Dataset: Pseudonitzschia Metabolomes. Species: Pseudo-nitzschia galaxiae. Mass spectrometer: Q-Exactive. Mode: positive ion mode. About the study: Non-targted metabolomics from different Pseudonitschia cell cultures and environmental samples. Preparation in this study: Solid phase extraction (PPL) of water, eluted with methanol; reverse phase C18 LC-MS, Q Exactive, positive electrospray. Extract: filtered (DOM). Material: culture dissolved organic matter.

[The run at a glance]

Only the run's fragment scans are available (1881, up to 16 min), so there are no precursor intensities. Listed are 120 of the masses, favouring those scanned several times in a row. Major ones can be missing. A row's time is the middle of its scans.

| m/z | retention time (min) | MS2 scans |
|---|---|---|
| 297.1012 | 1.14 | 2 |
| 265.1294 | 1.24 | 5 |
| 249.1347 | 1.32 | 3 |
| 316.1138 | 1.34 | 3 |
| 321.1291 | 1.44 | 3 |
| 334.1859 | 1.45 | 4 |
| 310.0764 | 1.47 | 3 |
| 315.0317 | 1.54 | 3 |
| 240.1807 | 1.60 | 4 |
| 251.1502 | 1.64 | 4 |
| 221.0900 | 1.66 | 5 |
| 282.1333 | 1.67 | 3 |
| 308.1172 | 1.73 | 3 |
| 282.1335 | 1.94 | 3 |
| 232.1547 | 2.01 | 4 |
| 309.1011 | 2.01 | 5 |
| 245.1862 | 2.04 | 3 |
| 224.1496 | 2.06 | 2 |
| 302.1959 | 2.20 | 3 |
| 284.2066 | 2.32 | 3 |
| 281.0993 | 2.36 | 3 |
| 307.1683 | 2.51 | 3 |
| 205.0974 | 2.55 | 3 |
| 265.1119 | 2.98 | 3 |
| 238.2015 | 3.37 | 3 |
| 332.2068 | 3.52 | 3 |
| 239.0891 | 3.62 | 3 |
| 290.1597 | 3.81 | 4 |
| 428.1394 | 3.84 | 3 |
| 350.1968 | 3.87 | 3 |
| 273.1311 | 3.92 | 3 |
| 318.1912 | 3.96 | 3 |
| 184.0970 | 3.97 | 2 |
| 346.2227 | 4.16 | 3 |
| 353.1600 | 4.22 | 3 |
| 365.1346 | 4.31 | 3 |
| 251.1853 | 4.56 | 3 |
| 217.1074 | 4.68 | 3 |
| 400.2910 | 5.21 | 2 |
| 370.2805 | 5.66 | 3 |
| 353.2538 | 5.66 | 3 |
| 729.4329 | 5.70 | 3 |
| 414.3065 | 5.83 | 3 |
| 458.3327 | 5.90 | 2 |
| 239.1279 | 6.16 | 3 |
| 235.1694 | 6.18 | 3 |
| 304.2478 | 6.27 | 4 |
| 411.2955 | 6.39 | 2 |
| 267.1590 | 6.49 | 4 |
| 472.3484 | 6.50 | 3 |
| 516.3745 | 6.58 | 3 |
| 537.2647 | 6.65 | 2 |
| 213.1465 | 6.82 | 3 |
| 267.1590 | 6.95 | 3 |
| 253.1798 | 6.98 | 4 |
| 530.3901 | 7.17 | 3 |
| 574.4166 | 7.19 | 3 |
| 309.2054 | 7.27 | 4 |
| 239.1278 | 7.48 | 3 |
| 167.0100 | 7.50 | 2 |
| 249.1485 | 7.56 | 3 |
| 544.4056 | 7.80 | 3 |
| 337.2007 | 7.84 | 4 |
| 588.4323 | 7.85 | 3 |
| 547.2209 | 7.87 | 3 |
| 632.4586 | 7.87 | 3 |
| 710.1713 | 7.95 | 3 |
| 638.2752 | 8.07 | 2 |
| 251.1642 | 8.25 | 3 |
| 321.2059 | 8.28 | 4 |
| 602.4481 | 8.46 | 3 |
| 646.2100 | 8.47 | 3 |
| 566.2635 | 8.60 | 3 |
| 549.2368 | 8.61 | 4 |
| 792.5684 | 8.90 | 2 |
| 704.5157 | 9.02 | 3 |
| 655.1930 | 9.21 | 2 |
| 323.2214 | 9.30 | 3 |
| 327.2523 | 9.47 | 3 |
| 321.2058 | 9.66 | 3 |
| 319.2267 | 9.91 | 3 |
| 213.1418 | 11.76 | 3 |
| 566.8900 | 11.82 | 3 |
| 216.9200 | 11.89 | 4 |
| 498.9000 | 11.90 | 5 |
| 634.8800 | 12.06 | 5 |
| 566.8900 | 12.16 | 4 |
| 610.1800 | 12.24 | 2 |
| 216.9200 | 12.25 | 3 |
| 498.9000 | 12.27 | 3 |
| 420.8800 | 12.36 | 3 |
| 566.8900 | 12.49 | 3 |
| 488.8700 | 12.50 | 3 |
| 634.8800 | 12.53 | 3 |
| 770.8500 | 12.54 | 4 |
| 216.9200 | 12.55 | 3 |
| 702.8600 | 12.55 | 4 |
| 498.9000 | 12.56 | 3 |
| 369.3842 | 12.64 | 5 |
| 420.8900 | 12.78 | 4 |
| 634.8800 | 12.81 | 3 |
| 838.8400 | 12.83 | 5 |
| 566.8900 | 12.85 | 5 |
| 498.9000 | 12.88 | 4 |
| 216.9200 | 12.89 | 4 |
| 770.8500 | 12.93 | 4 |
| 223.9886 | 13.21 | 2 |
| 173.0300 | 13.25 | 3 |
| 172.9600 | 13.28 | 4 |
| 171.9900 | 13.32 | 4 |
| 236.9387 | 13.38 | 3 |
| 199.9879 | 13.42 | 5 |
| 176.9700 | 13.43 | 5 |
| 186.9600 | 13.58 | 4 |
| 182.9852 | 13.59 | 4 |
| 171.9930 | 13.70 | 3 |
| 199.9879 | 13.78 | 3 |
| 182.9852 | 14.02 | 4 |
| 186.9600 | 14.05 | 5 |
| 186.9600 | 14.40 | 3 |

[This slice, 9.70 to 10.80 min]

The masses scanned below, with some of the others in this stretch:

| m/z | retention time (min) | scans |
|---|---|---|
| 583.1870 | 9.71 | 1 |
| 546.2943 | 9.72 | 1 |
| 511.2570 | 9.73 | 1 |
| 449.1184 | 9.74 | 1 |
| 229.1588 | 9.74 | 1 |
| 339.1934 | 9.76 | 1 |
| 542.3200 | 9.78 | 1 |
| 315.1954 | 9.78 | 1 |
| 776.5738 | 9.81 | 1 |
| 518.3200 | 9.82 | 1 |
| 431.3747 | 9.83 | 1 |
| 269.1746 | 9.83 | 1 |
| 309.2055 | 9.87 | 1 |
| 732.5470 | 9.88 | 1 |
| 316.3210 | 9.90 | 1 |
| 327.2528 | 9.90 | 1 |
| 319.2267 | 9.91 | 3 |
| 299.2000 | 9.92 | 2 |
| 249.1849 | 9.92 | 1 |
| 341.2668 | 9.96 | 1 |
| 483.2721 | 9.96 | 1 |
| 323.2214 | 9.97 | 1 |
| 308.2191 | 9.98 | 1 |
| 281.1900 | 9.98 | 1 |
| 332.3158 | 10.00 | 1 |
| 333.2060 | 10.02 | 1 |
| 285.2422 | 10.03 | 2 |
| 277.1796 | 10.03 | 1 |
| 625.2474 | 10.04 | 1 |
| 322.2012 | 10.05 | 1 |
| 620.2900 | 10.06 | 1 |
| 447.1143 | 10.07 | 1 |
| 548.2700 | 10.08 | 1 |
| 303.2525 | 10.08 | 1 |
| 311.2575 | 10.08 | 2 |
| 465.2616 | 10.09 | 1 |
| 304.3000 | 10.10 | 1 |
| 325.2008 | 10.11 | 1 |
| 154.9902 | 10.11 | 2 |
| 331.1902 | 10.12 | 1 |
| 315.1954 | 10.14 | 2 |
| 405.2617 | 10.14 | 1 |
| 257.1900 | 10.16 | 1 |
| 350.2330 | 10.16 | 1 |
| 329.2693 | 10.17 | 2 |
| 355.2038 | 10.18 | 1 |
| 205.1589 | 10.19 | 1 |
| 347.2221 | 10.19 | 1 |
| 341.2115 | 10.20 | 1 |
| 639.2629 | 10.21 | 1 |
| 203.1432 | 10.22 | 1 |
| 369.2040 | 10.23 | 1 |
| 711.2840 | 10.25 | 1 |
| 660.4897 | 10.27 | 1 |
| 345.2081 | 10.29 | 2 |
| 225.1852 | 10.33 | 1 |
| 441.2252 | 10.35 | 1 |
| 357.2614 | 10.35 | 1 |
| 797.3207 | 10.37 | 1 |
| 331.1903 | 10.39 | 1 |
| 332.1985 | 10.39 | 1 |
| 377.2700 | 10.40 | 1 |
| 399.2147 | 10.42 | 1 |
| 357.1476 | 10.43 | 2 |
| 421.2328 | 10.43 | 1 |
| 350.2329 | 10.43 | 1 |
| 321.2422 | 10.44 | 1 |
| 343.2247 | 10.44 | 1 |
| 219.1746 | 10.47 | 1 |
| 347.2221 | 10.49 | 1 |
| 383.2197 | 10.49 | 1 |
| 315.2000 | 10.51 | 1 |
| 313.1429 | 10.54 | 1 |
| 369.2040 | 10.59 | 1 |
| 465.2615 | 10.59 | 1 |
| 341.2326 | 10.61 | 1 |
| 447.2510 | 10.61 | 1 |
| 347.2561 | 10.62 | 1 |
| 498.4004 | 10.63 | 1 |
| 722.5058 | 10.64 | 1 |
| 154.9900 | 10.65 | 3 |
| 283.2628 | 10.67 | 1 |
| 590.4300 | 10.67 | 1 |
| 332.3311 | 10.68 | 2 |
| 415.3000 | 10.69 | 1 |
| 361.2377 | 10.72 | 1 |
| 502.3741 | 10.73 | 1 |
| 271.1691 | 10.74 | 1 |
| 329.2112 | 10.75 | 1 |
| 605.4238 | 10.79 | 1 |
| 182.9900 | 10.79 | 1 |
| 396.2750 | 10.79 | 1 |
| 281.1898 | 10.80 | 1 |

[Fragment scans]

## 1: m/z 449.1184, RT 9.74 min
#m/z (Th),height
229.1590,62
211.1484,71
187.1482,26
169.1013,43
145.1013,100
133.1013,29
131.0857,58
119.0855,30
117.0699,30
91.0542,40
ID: Low-mass fragments fit 169.1013 C13H13+, 145.1013 C11H13+, 133.1013 C10H13+, 131.0857 C10H11+, 119.0855 C9H11+, 117.0699 C9H9+, 91.0542 C7H7+. Often a marker: 91.0542 (benzyl or tropylium); isomers are possible. Candidate ion formulas, none certain: C20H21N2O10+, score 0.19. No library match.

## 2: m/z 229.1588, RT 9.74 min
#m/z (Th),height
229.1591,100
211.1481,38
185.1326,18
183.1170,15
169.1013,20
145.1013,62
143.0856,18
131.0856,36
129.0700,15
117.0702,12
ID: Ion formula C16H21O+; adduct and structure open.
Fragment ions: m/z 117.0702 C9H9+ loss of C7H12O | m/z 129.0700 C10H9+ loss of C6H12O | m/z 131.0856 C10H11+ loss of C6H10O | m/z 143.0856 C11H11+ loss of C5H10O | m/z 145.1013 C11H13+ loss of C5H8O | m/z 169.1013 C13H13+ loss of C3H8O | m/z 183.1170 C14H15+ loss of C2H6O | m/z 185.1326 C14H17+ loss of C2H4O | m/z 211.1481 C16H19+ loss of H2O | m/z 229.1591 precursor

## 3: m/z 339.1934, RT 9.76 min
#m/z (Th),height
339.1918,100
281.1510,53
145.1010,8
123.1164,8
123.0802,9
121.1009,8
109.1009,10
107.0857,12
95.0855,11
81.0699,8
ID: Ion C20H28NaO3+, likely [M+Na]+ of C20H28O3; structure open.
Fragment ions: m/z 81.0699 C6H9+ | m/z 95.0855 C7H11+ | m/z 107.0857 C8H11+ | m/z 109.1009 C8H13+ | m/z 121.1009 C9H13+ | m/z 123.0802 C8H11O+ | m/z 123.1164 C9H15+ | m/z 145.1010 C11H13+ loss of C9H15NaO3 | m/z 281.1510 C17H22NaO2+ loss of C3H6O | m/z 339.1918 precursor
Ranked candidates for C20H28O3 [M+Na]+: 5,6-epoxyretinoate, CC(C=CC12OC1(C)CCCC2(C)C)=CC=CC(C)=CC(=O)O, p=0.39 | CC(C)(O)c1ccc2c(c1)CCC1C(C)(C(=O)O)CCCC21C, p=0.10 | CC(C)c1ccc2c(c1)C(O)CC1C(C)(C(=O)O)CCCC21C, p=0.04 | C=CCCCCCC1OC(C)(C)OC1CC#CC#CC(O)C=C, p=0.04 | other, p=0.43

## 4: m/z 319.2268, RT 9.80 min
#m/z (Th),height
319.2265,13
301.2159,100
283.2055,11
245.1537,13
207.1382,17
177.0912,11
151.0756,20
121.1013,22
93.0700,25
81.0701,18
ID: Level 3: related to the [M+H-H2O]+ ion of Androsterone, CC12CCC3C(CCC4CC(O)CCC43C)C1CCC2=O, with +CH2O2 (+46.0055 Da). (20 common, 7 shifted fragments) That gives C20H31O3+. The formula is firmer than the structure.
Fragment ions: m/z 81.0701 C6H9+ | m/z 93.0700 C7H9+ | m/z 121.1013 C9H13+ loss of C11H18O3 | m/z 151.0756 C9H11O2+ loss of C11H20O | m/z 177.0912 C11H13O2+ loss of C9H18O | m/z 207.1382 C13H19O2+ loss of C7H12O | m/z 245.1537 C16H21O2+ loss of C4H10O | m/z 301.2159 C20H29O2+ loss of H2O | m/z 319.2265 precursor

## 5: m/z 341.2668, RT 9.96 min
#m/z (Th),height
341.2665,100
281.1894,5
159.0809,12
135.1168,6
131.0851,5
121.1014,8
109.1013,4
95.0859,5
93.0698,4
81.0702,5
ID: Low-mass fragments fit 135.1168 C10H15+, 131.0851 C10H11+, 121.1014 C9H13+, 109.1013 C8H13+, 95.0859 C7H11+, 93.0698 C7H9+, 81.0702 C6H9+. No formula scored well. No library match.

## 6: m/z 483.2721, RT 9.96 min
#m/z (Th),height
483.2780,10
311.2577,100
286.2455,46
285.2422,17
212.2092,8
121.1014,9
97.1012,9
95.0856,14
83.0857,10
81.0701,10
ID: Tentatively the lipid LPG 16:1 (C22H43O9P, [M+H]+).
Fragment ions: m/z 81.0701 C6H9+ | m/z 83.0857 C6H11+ | m/z 95.0856 C7H11+ | m/z 97.1012 C7H13+ | m/z 121.1014 C9H13+ | m/z 285.2422 C17H33O3+ loss of C5H11O6P | m/z 311.2577 C19H35O3+ loss of C3H9O6P | m/z 483.2780 precursor

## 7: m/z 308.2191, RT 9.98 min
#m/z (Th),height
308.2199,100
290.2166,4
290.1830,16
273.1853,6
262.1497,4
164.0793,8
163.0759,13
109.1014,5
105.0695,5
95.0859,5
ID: Best ion formula, uncertain: C16H31NNaO3+. This ion alone may not settle the call.

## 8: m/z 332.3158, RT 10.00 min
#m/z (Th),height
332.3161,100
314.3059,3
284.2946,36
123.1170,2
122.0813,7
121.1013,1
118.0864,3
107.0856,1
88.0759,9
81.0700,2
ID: Best ion formula, uncertain: C19H42NO3+.
Fragment ions: m/z 81.0700 C6H9+ | m/z 88.0759 C4H10NO+ | m/z 118.0864 C5H12NO2+ | m/z 122.0813 C4H12NO3+ | m/z 123.1170 C9H15+ | m/z 284.2946 C18H38NO+ loss of CH4O2 | m/z 314.3059 C19H40NO2+ loss of H2O | m/z 332.3161 precursor

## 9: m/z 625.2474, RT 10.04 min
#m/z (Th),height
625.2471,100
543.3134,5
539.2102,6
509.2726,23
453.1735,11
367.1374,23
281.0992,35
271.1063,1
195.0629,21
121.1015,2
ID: [M+Na]+ of C28H42O14; best candidate, uncertain: CC1CC(=O)OC(C)CC(=O)OC(C)CC(=O)OC(C)CC(=O)OC(C)CC(=O)OC(C)CC(=O)OC(C)CC(=O)O1. Likely class: Carboxylic acids and derivatives.
Fragment ions: m/z 121.1015 C9H13+ | m/z 195.0629 C8H12NaO4+ | m/z 281.0992 C12H18NaO6+ | m/z 367.1374 C16H24NaO8+ | m/z 453.1735 C20H30NaO10+ loss of C8H12O4 | m/z 509.2726 C25H42NaO9+ loss of C3O5 | m/z 539.2102 C24H36NaO12+ loss of C4H6O2 | m/z 625.2471 precursor
Ranked candidates for C28H42O14 [M+Na]+: CC1CC(=O)OC(C)CC(=O)OC(C)CC(=O)OC(C)CC(=O)OC(C)CC(=O)OC(C)CC(=O)OC(C)CC(=O)O1, p=0.56 | CCC1OC(=O)C(CC)OC(=O)C(CC)OC(=O)C(CC)OC(=O)C(CC)OC(=O)C(CC)OC(=O)C(CC)OC1=O, p=0.06 | other, p=0.38

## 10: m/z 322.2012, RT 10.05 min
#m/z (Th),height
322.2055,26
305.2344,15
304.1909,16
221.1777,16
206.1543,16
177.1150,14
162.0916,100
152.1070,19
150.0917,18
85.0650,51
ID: Ion formula C18H28NO4+; adduct and structure open.
Fragment ions: m/z 85.0650 C5H9O+ | m/z 150.0917 C9H12NO+ loss of C9H16O3 | m/z 152.1070 C9H14NO+ loss of C9H14O3 | m/z 162.0916 C10H12NO+ loss of C8H16O3 | m/z 206.1543 C13H20NO+ loss of C5H8O3 | m/z 221.1777 C14H23NO+• | m/z 304.1909 C18H26NO3+ loss of H2O | m/z 322.2055 precursor

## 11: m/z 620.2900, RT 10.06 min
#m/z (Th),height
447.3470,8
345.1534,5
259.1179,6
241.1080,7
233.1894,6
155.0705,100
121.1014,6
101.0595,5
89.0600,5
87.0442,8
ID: Elutes with scan 9, and together they fit one molecule, C28H42O14, as [M+Na]+ there and [M+NH4]+ here. That would make the ion C28H46NO14+.
Fragment ions: m/z 87.0442 C4H7O2+ | m/z 89.0600 C4H9O2+ | m/z 101.0595 C5H9O2+ | m/z 121.1014 C9H13+ | m/z 155.0705 C8H11O3+ | m/z 233.1894 C16H25O+ | m/z 241.1080 C12H17O5+ | m/z 259.1179 C12H19O6+
Ranked candidates for C28H42O14 [M+NH4]+: CC1CC(=O)OC(C)CC(=O)OC(C)CC(=O)OC(C)CC(=O)OC(C)CC(=O)OC(C)CC(=O)OC(C)CC(=O)O1, p=0.46 | CCC1OC(=O)C(CC)OC(=O)C(CC)OC(=O)C(CC)OC(=O)C(CC)OC(=O)C(CC)OC(=O)C(CC)OC1=O, p=0.13 | other, p=0.41

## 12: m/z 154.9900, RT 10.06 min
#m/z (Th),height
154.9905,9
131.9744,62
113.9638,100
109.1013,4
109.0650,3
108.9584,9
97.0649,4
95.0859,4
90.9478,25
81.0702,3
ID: Probably not a sample metabolite as such: iron adduct ion, FeC4H7N2O+.

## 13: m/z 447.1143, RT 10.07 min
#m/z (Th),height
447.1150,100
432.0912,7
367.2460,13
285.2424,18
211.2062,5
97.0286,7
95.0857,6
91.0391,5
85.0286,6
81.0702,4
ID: Low-mass fragments fit 97.0286 C5H5O2+, 95.0857 C7H11+, 91.0391 C3H7O3+, 85.0286 C4H5O2+, 81.0702 C6H9+. No formula scored well. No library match.

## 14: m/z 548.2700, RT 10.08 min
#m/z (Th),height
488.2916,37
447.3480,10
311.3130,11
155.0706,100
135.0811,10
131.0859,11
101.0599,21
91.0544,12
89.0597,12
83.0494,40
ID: Best ion formula, uncertain: C25H42NO12+.
Fragment ions: m/z 83.0494 C5H7O+ | m/z 89.0597 C4H9O2+ | m/z 91.0544 C7H7+ | m/z 101.0599 C5H9O2+ | m/z 131.0859 C10H11+ | m/z 135.0811 C9H11O+ | m/z 155.0706 C8H11O3+
Ranked candidates for C25H38O12 [M+NH4]+: CCCC(=O)OCCCCOC(=O)CCC1(C)OCC(COC(=O)C=CC(=O)OC2COC(C)(C)O2)O1, p=0.12 | other, p=0.88

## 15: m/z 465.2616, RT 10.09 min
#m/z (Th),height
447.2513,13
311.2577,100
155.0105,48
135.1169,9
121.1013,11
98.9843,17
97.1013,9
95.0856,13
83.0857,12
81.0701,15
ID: Best ion formula, uncertain: C22H42O8P+.
Fragment ions: m/z 81.0701 C6H9+ | m/z 83.0857 C6H11+ | m/z 95.0856 C7H11+ | m/z 97.1013 C7H13+ | m/z 98.9843 H4O4P+ | m/z 121.1013 C9H13+ | m/z 135.1169 C10H15+ | m/z 155.0105 C3H8O5P+ | m/z 311.2577 C19H35O3+ loss of C3H7O5P | m/z 447.2513 C22H40O7P+ loss of H2O

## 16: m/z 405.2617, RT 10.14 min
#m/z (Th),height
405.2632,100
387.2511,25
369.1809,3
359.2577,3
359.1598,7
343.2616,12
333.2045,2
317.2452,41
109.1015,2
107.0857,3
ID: Ion C22H38NaO5+, likely [M+Na]+ of C22H38O5; structure open.
Fragment ions: m/z 107.0857 C8H11+ | m/z 109.1015 C8H13+ | m/z 317.2452 C19H34NaO2+ loss of C3H4O3 | m/z 333.2045 C18H30NaO4+ loss of C4H8O | m/z 343.2616 C21H36NaO2+ loss of CH2O3 | m/z 387.2511 C22H36NaO4+ loss of H2O | m/z 405.2632 precursor

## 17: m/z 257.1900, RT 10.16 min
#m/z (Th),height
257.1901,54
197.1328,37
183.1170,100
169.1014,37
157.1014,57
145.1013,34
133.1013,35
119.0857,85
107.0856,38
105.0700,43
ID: Ion formula C18H25O+; adduct and structure open.
Fragment ions: m/z 105.0700 C8H9+ loss of C10H16O | m/z 107.0856 C8H11+ loss of C10H14O | m/z 119.0857 C9H11+ loss of C9H14O | m/z 133.1013 C10H13+ loss of C8H12O | m/z 145.1013 C11H13+ loss of C7H12O | m/z 157.1014 C12H13+ loss of C6H12O | m/z 169.1014 C13H13+ loss of C5H12O | m/z 183.1170 C14H15+ loss of C4H10O | m/z 197.1328 C15H17+ loss of C3H8O | m/z 257.1901 precursor

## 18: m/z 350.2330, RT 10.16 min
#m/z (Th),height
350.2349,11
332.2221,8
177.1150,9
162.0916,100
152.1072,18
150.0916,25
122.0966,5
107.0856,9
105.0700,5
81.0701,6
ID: Ion formula C20H32NO4+; adduct and structure open.
Fragment ions: m/z 81.0701 C6H9+ | m/z 105.0700 C8H9+ | m/z 107.0856 C8H11+ | m/z 122.0966 C8H12N+ | m/z 150.0916 C9H12NO+ | m/z 152.1072 C9H14NO+ loss of C11H18O3 | m/z 162.0916 C10H12NO+ loss of C10H20O3 | m/z 332.2221 C20H30NO3+ loss of H2O | m/z 350.2349 precursor

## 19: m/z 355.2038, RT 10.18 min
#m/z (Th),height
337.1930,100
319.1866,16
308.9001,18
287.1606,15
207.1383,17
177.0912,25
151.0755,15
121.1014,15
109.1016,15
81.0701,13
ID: Losses from the precursor: H2O to 337.1930. Low-mass fragments fit 121.1014 C9H13+, 109.1016 C8H13+, 81.0701 C6H9+. Candidate ion formulas, none certain: C19H32O4P+, score 0.23. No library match. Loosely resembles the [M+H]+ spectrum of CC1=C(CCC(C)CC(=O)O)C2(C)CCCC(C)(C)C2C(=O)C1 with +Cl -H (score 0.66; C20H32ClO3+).

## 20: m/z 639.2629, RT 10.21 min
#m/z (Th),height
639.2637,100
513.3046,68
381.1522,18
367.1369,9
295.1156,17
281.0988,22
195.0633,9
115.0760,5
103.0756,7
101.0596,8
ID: Best ion formula, uncertain: C29H44NaO14+.
Fragment ions: m/z 101.0596 C5H9O2+ | m/z 103.0756 C5H11O2+ | m/z 115.0760 C6H11O2+ | m/z 195.0633 C8H12NaO4+ | m/z 281.0988 C12H18NaO6+ | m/z 295.1156 C13H20NaO6+ | m/z 367.1369 C16H24NaO8+ | m/z 381.1522 C17H26NaO8+ | m/z 639.2637 precursor
Ranked candidates for C29H44O14 [M+Na]+: C=C(C)C(=O)OC(CC)C(=O)OC(CC)C(=O)OC(CC)C(=O)OC(CC)C(=O)OC(CC)C(=O)OC(CC)C(=O)OC, p=0.17 | other, p=0.83

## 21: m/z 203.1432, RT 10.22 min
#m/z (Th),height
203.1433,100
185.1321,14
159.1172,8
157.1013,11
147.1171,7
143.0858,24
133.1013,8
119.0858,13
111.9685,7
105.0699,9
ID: Ion formula C14H19O+; adduct and structure open.
Fragment ions: m/z 105.0699 C8H9+ loss of C6H10O | m/z 119.0858 C9H11+ loss of C5H8O | m/z 133.1013 C10H13+ loss of C4H6O | m/z 143.0858 C11H11+ loss of C3H8O | m/z 147.1171 C11H15+ loss of C3H4O | m/z 157.1013 C12H13+ loss of C2H6O | m/z 159.1172 C12H15+ loss of C2H4O | m/z 185.1321 C14H17+ loss of H2O | m/z 203.1433 precursor

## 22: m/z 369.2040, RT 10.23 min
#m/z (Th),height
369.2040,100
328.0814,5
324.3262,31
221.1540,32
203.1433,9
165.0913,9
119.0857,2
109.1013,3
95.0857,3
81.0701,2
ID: Ion C21H30NaO4+, likely [M+Na]+ of C21H30O4; structure open.
Fragment ions: m/z 81.0701 C6H9+ | m/z 95.0857 C7H11+ | m/z 109.1013 C8H13+ | m/z 119.0857 C9H11+ | m/z 165.0913 C10H13O2+ | m/z 203.1433 C14H19O+ loss of C7H11NaO3 | m/z 221.1540 C14H21O2+ loss of C7H9NaO2 | m/z 369.2040 precursor

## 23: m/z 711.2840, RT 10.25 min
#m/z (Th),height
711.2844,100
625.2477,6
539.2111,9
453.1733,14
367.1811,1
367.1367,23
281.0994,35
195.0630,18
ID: Ion formula C32H48NaO16+; adduct and structure open.
Fragment ions: m/z 195.0630 C8H12NaO4+ | m/z 281.0994 C12H18NaO6+ | m/z 367.1367 C16H24NaO8+ | m/z 453.1733 C20H30NaO10+ | m/z 711.2844 precursor

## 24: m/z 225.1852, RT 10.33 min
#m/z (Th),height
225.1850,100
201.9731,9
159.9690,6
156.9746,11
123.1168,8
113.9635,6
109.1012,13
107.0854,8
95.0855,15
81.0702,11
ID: Ion formula C14H25O2+; adduct and structure open.
Fragment ions: m/z 81.0702 C6H9+ loss of C8H16O2 | m/z 95.0855 C7H11+ loss of C7H14O2 | m/z 107.0854 C8H11+ loss of C6H14O2 | m/z 109.1012 C8H13+ loss of C6H12O2 | m/z 123.1168 C9H15+ loss of C5H10O2 | m/z 225.1850 precursor

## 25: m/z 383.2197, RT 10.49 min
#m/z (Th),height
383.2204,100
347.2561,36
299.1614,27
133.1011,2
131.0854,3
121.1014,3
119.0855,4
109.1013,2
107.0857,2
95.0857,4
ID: Best ion formula, uncertain: C22H32NaO4+.

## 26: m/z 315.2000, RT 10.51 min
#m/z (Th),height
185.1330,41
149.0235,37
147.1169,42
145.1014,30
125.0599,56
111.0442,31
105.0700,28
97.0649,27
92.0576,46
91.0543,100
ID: Low-mass fragments fit 125.0599 C7H9O2+, 111.0442 C6H7O2+, 105.0700 C8H9+, 97.0649 C6H9O+, 91.0543 C7H7+. Often a marker: 91.0543 (benzyl or tropylium); isomers are possible. No formula scored well. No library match.

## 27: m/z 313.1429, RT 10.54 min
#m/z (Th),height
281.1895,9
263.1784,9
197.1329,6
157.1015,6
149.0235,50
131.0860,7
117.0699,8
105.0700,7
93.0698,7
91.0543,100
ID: Ion C19H21O4+, likely [M+H]+ of C19H20O4; structure open.
Fragment ions: m/z 91.0543 C7H7+ | m/z 93.0698 C7H9+ | m/z 105.0700 C8H9+ | m/z 117.0699 C9H9+ loss of C10H12O4 | m/z 131.0860 C10H11+ loss of C9H10O4 | m/z 149.0235 C8H5O3+ loss of C11H16O | m/z 157.1015 C12H13+ loss of C7H8O4 | m/z 197.1329 C15H17+ loss of C4H4O4
Ranked candidates for C19H20O4 [M+H]+: Neopentyl glycol dibenzoate, CC(C)(COC(=O)c1ccccc1)COC(=O)c1ccccc1, p=0.18 | Benzyl butyl phthalate, CCCCOC(=O)c1ccccc1C(=O)OCc1ccccc1, p=0.17 | other, p=0.65

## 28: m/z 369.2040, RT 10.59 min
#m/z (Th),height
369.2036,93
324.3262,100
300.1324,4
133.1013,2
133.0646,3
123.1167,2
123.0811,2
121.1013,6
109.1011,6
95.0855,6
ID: Ion formula C21H30NaO4+; adduct and structure open. A better scan would help confirm this.

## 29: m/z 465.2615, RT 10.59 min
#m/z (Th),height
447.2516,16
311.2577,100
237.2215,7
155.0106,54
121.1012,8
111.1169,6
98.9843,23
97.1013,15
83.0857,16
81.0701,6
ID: Best ion formula, uncertain: C22H42O8P+.
Fragment ions: m/z 81.0701 C6H9+ | m/z 83.0857 C6H11+ | m/z 97.1013 C7H13+ | m/z 98.9843 H4O4P+ | m/z 111.1169 C8H15+ | m/z 121.1012 C9H13+ | m/z 155.0106 C3H8O5P+ | m/z 237.2215 C16H29O+ | m/z 311.2577 C19H35O3+ loss of C3H7O5P | m/z 447.2516 C22H40O7P+ loss of H2O

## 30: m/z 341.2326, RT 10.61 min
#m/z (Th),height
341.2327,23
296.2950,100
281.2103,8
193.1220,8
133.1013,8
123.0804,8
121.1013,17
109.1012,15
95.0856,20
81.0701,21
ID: Best ion formula, uncertain: C19H33O5+.

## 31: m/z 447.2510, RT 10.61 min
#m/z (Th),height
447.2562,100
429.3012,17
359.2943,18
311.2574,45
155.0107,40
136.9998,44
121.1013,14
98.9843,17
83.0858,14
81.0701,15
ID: Low-mass fragments fit 121.1013 C9H13+, 83.0858 C6H11+, 81.0701 C6H9+. Candidate ion formulas, none certain: C24H40KO5+, score 0.20. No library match.

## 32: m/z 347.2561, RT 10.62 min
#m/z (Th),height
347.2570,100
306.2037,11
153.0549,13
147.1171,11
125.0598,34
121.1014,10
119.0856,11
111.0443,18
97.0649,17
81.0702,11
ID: Best ion formula, uncertain: C22H35O3+.
Fragment ions: m/z 81.0702 C6H9+ | m/z 97.0649 C6H9O+ | m/z 111.0443 C6H7O2+ | m/z 119.0856 C9H11+ | m/z 121.1014 C9H13+ | m/z 125.0598 C7H9O2+ | m/z 147.1171 C11H15+ | m/z 153.0549 C8H9O3+ loss of C14H26 | m/z 347.2570 precursor

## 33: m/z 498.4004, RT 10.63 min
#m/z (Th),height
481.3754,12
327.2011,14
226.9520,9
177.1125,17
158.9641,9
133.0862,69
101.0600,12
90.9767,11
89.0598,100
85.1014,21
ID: Tentatively CCCCCCCCCCCOCCOCCOCCOCCOCCOCCOCCO or a related isomer (C25H52O8, [M+NH4]+). Likely class: Organooxygen compounds.
Fragment ions: m/z 85.1014 C6H13+ | m/z 89.0598 C4H9O2+ | m/z 101.0600 C5H9O2+ | m/z 133.0862 C6H13O3+ | m/z 177.1125 C8H17O4+ | m/z 327.2011 C14H31O8+ loss of C11H25N | m/z 481.3754 C25H53O8+ loss of NH3

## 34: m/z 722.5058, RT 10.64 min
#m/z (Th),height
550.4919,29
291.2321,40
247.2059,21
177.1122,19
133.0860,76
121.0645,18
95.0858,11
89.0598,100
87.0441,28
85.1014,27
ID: Tentatively CCCCCCCCCc1ccc(OCCOCCOCCOCCOCCOCCOCCOCCOCCOCCOCCO)cc1 or a related isomer (C37H68O12, [M+NH4]+).
Fragment ions: m/z 85.1014 C6H13+ | m/z 87.0441 C4H7O2+ | m/z 89.0598 C4H9O2+ | m/z 95.0858 C7H11+ | m/z 121.0645 C8H9O+ | m/z 133.0860 C6H13O3+ | m/z 177.1122 C8H17O4+ | m/z 247.2059 C17H27O+ | m/z 291.2321 C19H31O2+
Ranked candidates for C37H68O12 [M+NH4]+: CCCCCCCCCc1ccc(OCCOCCOCCOCCOCCOCCOCCOCCOCCOCCOCCO)cc1, p=0.37 | CCCCCCC(C)(C)c1ccc(OCCOCCOCCOCCOCCOCCOCCOCCOCCOCCOCCO)cc1, p=0.11 | CCC(C)CCC(CC)c1ccc(OCCOCCOCCOCCOCCOCCOCCOCCOCCOCCOCCO)cc1, p=0.06 | other, p=0.46

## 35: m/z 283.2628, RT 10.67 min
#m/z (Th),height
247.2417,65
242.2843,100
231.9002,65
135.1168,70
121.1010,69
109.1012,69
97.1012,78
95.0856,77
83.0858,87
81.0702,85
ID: Ion formula C18H35O2+; adduct and structure open.
Fragment ions: m/z 81.0702 C6H9+ | m/z 83.0858 C6H11+ | m/z 95.0856 C7H11+ loss of C11H24O2 | m/z 97.1012 C7H13+ loss of C11H22O2 | m/z 109.1012 C8H13+ loss of C10H22O2 | m/z 121.1010 C9H13+ | m/z 135.1168 C10H15+ | m/z 247.2417 C18H31+ loss of 2 H2O

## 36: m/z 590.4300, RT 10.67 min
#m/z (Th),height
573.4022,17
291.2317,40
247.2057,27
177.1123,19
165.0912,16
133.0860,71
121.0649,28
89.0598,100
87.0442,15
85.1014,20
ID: Tentatively CCCCCCCCCc1ccc(OCCOCCOCCOCCOCCOCCOCCOCCO)cc1 or a related isomer (C31H56O9, [M+NH4]+). Likely class: Phenol ethers.
Fragment ions: m/z 85.1014 C6H13+ | m/z 87.0442 C4H7O2+ | m/z 121.0649 C8H9O+ | m/z 165.0912 C10H13O2+ | m/z 247.2057 C17H27O+ | m/z 291.2317 C19H31O2+ | m/z 573.4022 C31H57O9+ loss of NH3
Ranked candidates for C31H56O9 [M+NH4]+: CCCCCCCCCc1ccc(OCCOCCOCCOCCOCCOCCOCCOCCO)cc1, p=0.30 | CCCCCCC(C)(C)c1ccc(OCCOCCOCCOCCOCCOCCOCCOCCO)cc1, p=0.20 | other, p=0.50

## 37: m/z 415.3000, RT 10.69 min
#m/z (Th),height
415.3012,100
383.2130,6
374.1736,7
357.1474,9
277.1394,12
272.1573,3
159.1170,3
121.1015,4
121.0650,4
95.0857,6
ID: Low-mass fragments fit 159.1170 C12H15+, 121.1015 C9H13+, 121.0650 C8H9O+, 95.0857 C7H11+. No formula scored well. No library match.

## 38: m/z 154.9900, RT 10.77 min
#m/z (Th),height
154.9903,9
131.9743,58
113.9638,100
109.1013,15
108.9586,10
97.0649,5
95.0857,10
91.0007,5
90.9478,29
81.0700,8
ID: Probably not a sample metabolite as such: iron adduct ion, FeC4H7N2O+.

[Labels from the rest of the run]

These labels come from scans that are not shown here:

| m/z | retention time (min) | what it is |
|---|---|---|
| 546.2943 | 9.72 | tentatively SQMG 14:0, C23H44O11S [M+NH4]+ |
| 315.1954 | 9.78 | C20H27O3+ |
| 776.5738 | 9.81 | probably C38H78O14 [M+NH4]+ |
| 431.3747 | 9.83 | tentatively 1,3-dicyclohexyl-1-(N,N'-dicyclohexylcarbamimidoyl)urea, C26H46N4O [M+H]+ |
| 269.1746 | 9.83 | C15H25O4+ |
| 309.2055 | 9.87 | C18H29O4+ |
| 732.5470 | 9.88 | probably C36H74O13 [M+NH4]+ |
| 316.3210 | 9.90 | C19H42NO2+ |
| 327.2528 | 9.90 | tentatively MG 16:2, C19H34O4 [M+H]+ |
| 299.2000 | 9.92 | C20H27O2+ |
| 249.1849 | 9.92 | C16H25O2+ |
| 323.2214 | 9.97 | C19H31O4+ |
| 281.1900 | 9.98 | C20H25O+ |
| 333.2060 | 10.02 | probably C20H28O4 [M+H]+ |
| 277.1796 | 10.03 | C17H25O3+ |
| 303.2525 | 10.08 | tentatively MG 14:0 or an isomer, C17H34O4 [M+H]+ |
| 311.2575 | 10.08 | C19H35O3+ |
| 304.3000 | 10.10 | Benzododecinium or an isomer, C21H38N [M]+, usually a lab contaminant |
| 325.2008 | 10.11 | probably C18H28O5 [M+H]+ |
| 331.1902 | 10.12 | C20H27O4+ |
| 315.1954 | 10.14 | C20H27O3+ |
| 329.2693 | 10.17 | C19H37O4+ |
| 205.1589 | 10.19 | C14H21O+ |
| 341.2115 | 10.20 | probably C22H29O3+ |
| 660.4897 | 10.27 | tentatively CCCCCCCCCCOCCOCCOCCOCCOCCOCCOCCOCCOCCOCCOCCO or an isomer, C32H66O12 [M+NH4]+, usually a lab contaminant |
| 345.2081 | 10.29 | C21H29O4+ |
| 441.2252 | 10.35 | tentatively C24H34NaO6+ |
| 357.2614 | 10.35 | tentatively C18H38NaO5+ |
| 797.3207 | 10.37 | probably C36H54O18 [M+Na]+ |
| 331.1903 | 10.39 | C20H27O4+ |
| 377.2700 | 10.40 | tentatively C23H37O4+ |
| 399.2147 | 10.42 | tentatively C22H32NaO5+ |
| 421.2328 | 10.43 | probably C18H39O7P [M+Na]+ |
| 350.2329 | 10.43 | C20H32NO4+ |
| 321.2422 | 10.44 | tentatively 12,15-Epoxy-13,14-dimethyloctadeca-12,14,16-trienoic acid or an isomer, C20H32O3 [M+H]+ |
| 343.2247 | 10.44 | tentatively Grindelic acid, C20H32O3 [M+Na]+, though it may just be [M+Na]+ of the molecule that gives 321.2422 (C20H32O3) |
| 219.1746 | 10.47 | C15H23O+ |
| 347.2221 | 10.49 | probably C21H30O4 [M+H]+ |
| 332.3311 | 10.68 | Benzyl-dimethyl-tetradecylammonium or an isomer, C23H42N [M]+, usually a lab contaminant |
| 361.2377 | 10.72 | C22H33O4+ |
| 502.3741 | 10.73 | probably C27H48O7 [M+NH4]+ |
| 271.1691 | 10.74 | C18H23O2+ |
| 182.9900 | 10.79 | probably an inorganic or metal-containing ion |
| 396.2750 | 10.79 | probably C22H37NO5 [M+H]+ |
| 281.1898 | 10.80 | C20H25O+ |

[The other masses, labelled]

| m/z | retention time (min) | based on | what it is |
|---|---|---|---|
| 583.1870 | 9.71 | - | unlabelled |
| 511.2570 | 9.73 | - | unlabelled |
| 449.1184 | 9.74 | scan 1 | unlabelled |
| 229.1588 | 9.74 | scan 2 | C16H21O+ |
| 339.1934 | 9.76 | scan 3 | probably C20H28O3 [M+Na]+ |
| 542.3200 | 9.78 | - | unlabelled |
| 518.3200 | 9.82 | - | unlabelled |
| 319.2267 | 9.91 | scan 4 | C20H31O3+ |
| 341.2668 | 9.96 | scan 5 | unlabelled |
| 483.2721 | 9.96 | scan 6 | tentatively LPG 16:1, C22H43O9P [M+H]+ |
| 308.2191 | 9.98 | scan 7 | tentatively C16H31NNaO3+ |
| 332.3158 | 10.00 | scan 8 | tentatively C19H42NO3+ |
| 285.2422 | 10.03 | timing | probably [M+H-H2O]+ of the molecule that gives 303.2525 (tentatively MG 14:0 or an isomer) |
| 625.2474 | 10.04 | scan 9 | tentatively CC1CC(=O)OC(C)CC(=O)OC(C)CC(=O)OC(C)CC(=O)OC(C)CC(=O)OC(C)CC(=O)OC(C)CC(=O)O1, C28H42O14 [M+Na]+, usually a lab contaminant |
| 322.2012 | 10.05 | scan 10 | C18H28NO4+ |
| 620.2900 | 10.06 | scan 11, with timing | probably [M+NH4]+ of the molecule that gives 625.2474 (C28H42O14), usually a lab contaminant |
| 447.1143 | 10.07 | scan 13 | unlabelled |
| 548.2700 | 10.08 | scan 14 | tentatively C25H42NO12+ |
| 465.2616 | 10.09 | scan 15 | tentatively C22H42O8P+ |
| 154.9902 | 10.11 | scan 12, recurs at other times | probably an iron adduct ion (perhaps background, or a peak's tail) |
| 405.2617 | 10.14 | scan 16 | probably C22H38O5 [M+Na]+ |
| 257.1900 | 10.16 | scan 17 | C18H25O+ |
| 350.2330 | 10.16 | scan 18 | C20H32NO4+ |
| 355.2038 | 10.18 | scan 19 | unlabelled |
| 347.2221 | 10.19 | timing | probably [M+H]+ of the molecule that gives 369.2040 (C21H30O4) |
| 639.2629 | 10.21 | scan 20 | tentatively C29H44NaO14+ |
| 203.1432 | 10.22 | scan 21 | C14H19O+ |
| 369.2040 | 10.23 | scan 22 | probably C21H30O4 [M+Na]+ |
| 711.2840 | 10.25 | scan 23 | C32H48NaO16+ |
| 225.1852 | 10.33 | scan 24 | C14H25O2+ |
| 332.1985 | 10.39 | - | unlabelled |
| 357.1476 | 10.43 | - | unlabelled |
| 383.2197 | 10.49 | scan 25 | tentatively C22H32NaO4+ |
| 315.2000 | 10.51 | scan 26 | unlabelled |
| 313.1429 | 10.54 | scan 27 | probably C19H20O4 [M+H]+ |
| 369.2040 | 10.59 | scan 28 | probably C21H30NaO4+ |
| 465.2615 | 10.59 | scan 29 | tentatively C22H42O8P+ |
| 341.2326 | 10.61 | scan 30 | tentatively C19H33O5+ |
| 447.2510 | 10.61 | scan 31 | unlabelled |
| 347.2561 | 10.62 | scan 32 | tentatively C22H35O3+ |
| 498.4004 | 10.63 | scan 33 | tentatively CCCCCCCCCCCOCCOCCOCCOCCOCCOCCOCCO or an isomer, C25H52O8 [M+NH4]+, usually a lab contaminant |
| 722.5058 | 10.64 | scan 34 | tentatively CCCCCCCCCc1ccc(OCCOCCOCCOCCOCCOCCOCCOCCOCCOCCOCCO)cc1 or an isomer, C37H68O12 [M+NH4]+, usually a lab contaminant |
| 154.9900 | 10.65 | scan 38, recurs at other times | probably an iron adduct ion (perhaps background, or a peak's tail) |
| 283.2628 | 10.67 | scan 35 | C18H35O2+ |
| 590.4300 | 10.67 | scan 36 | tentatively CCCCCCCCCc1ccc(OCCOCCOCCOCCOCCOCCOCCOCCO)cc1 or an isomer, C31H56O9 [M+NH4]+, usually a lab contaminant |
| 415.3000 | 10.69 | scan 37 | unlabelled |
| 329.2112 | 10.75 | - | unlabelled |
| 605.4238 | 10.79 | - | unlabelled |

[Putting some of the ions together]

- At 10.04 min, 2 masses probably come from one molecule, tentatively CC1CC(=O)OC(C)CC(=O)OC(C)CC(=O)OC(C)CC(=O)OC(C)CC(=O)OC(C)CC(=O)OC(C)CC(=O)O1 (C28H42O14), usually a lab contaminant: 625.2474 [M+Na]+ and 620.2900 [M+NH4]+.
- At 10.08 min, 2 masses probably come from one molecule, tentatively MG 14:0 or an isomer (C17H34O4): 303.2525 [M+H]+ and 285.2422 [M+H-H2O]+.
- At 10.23 min, 2 masses probably come from one molecule, C21H30O4: 369.2040 [M+Na]+ and 347.2221 [M+H]+.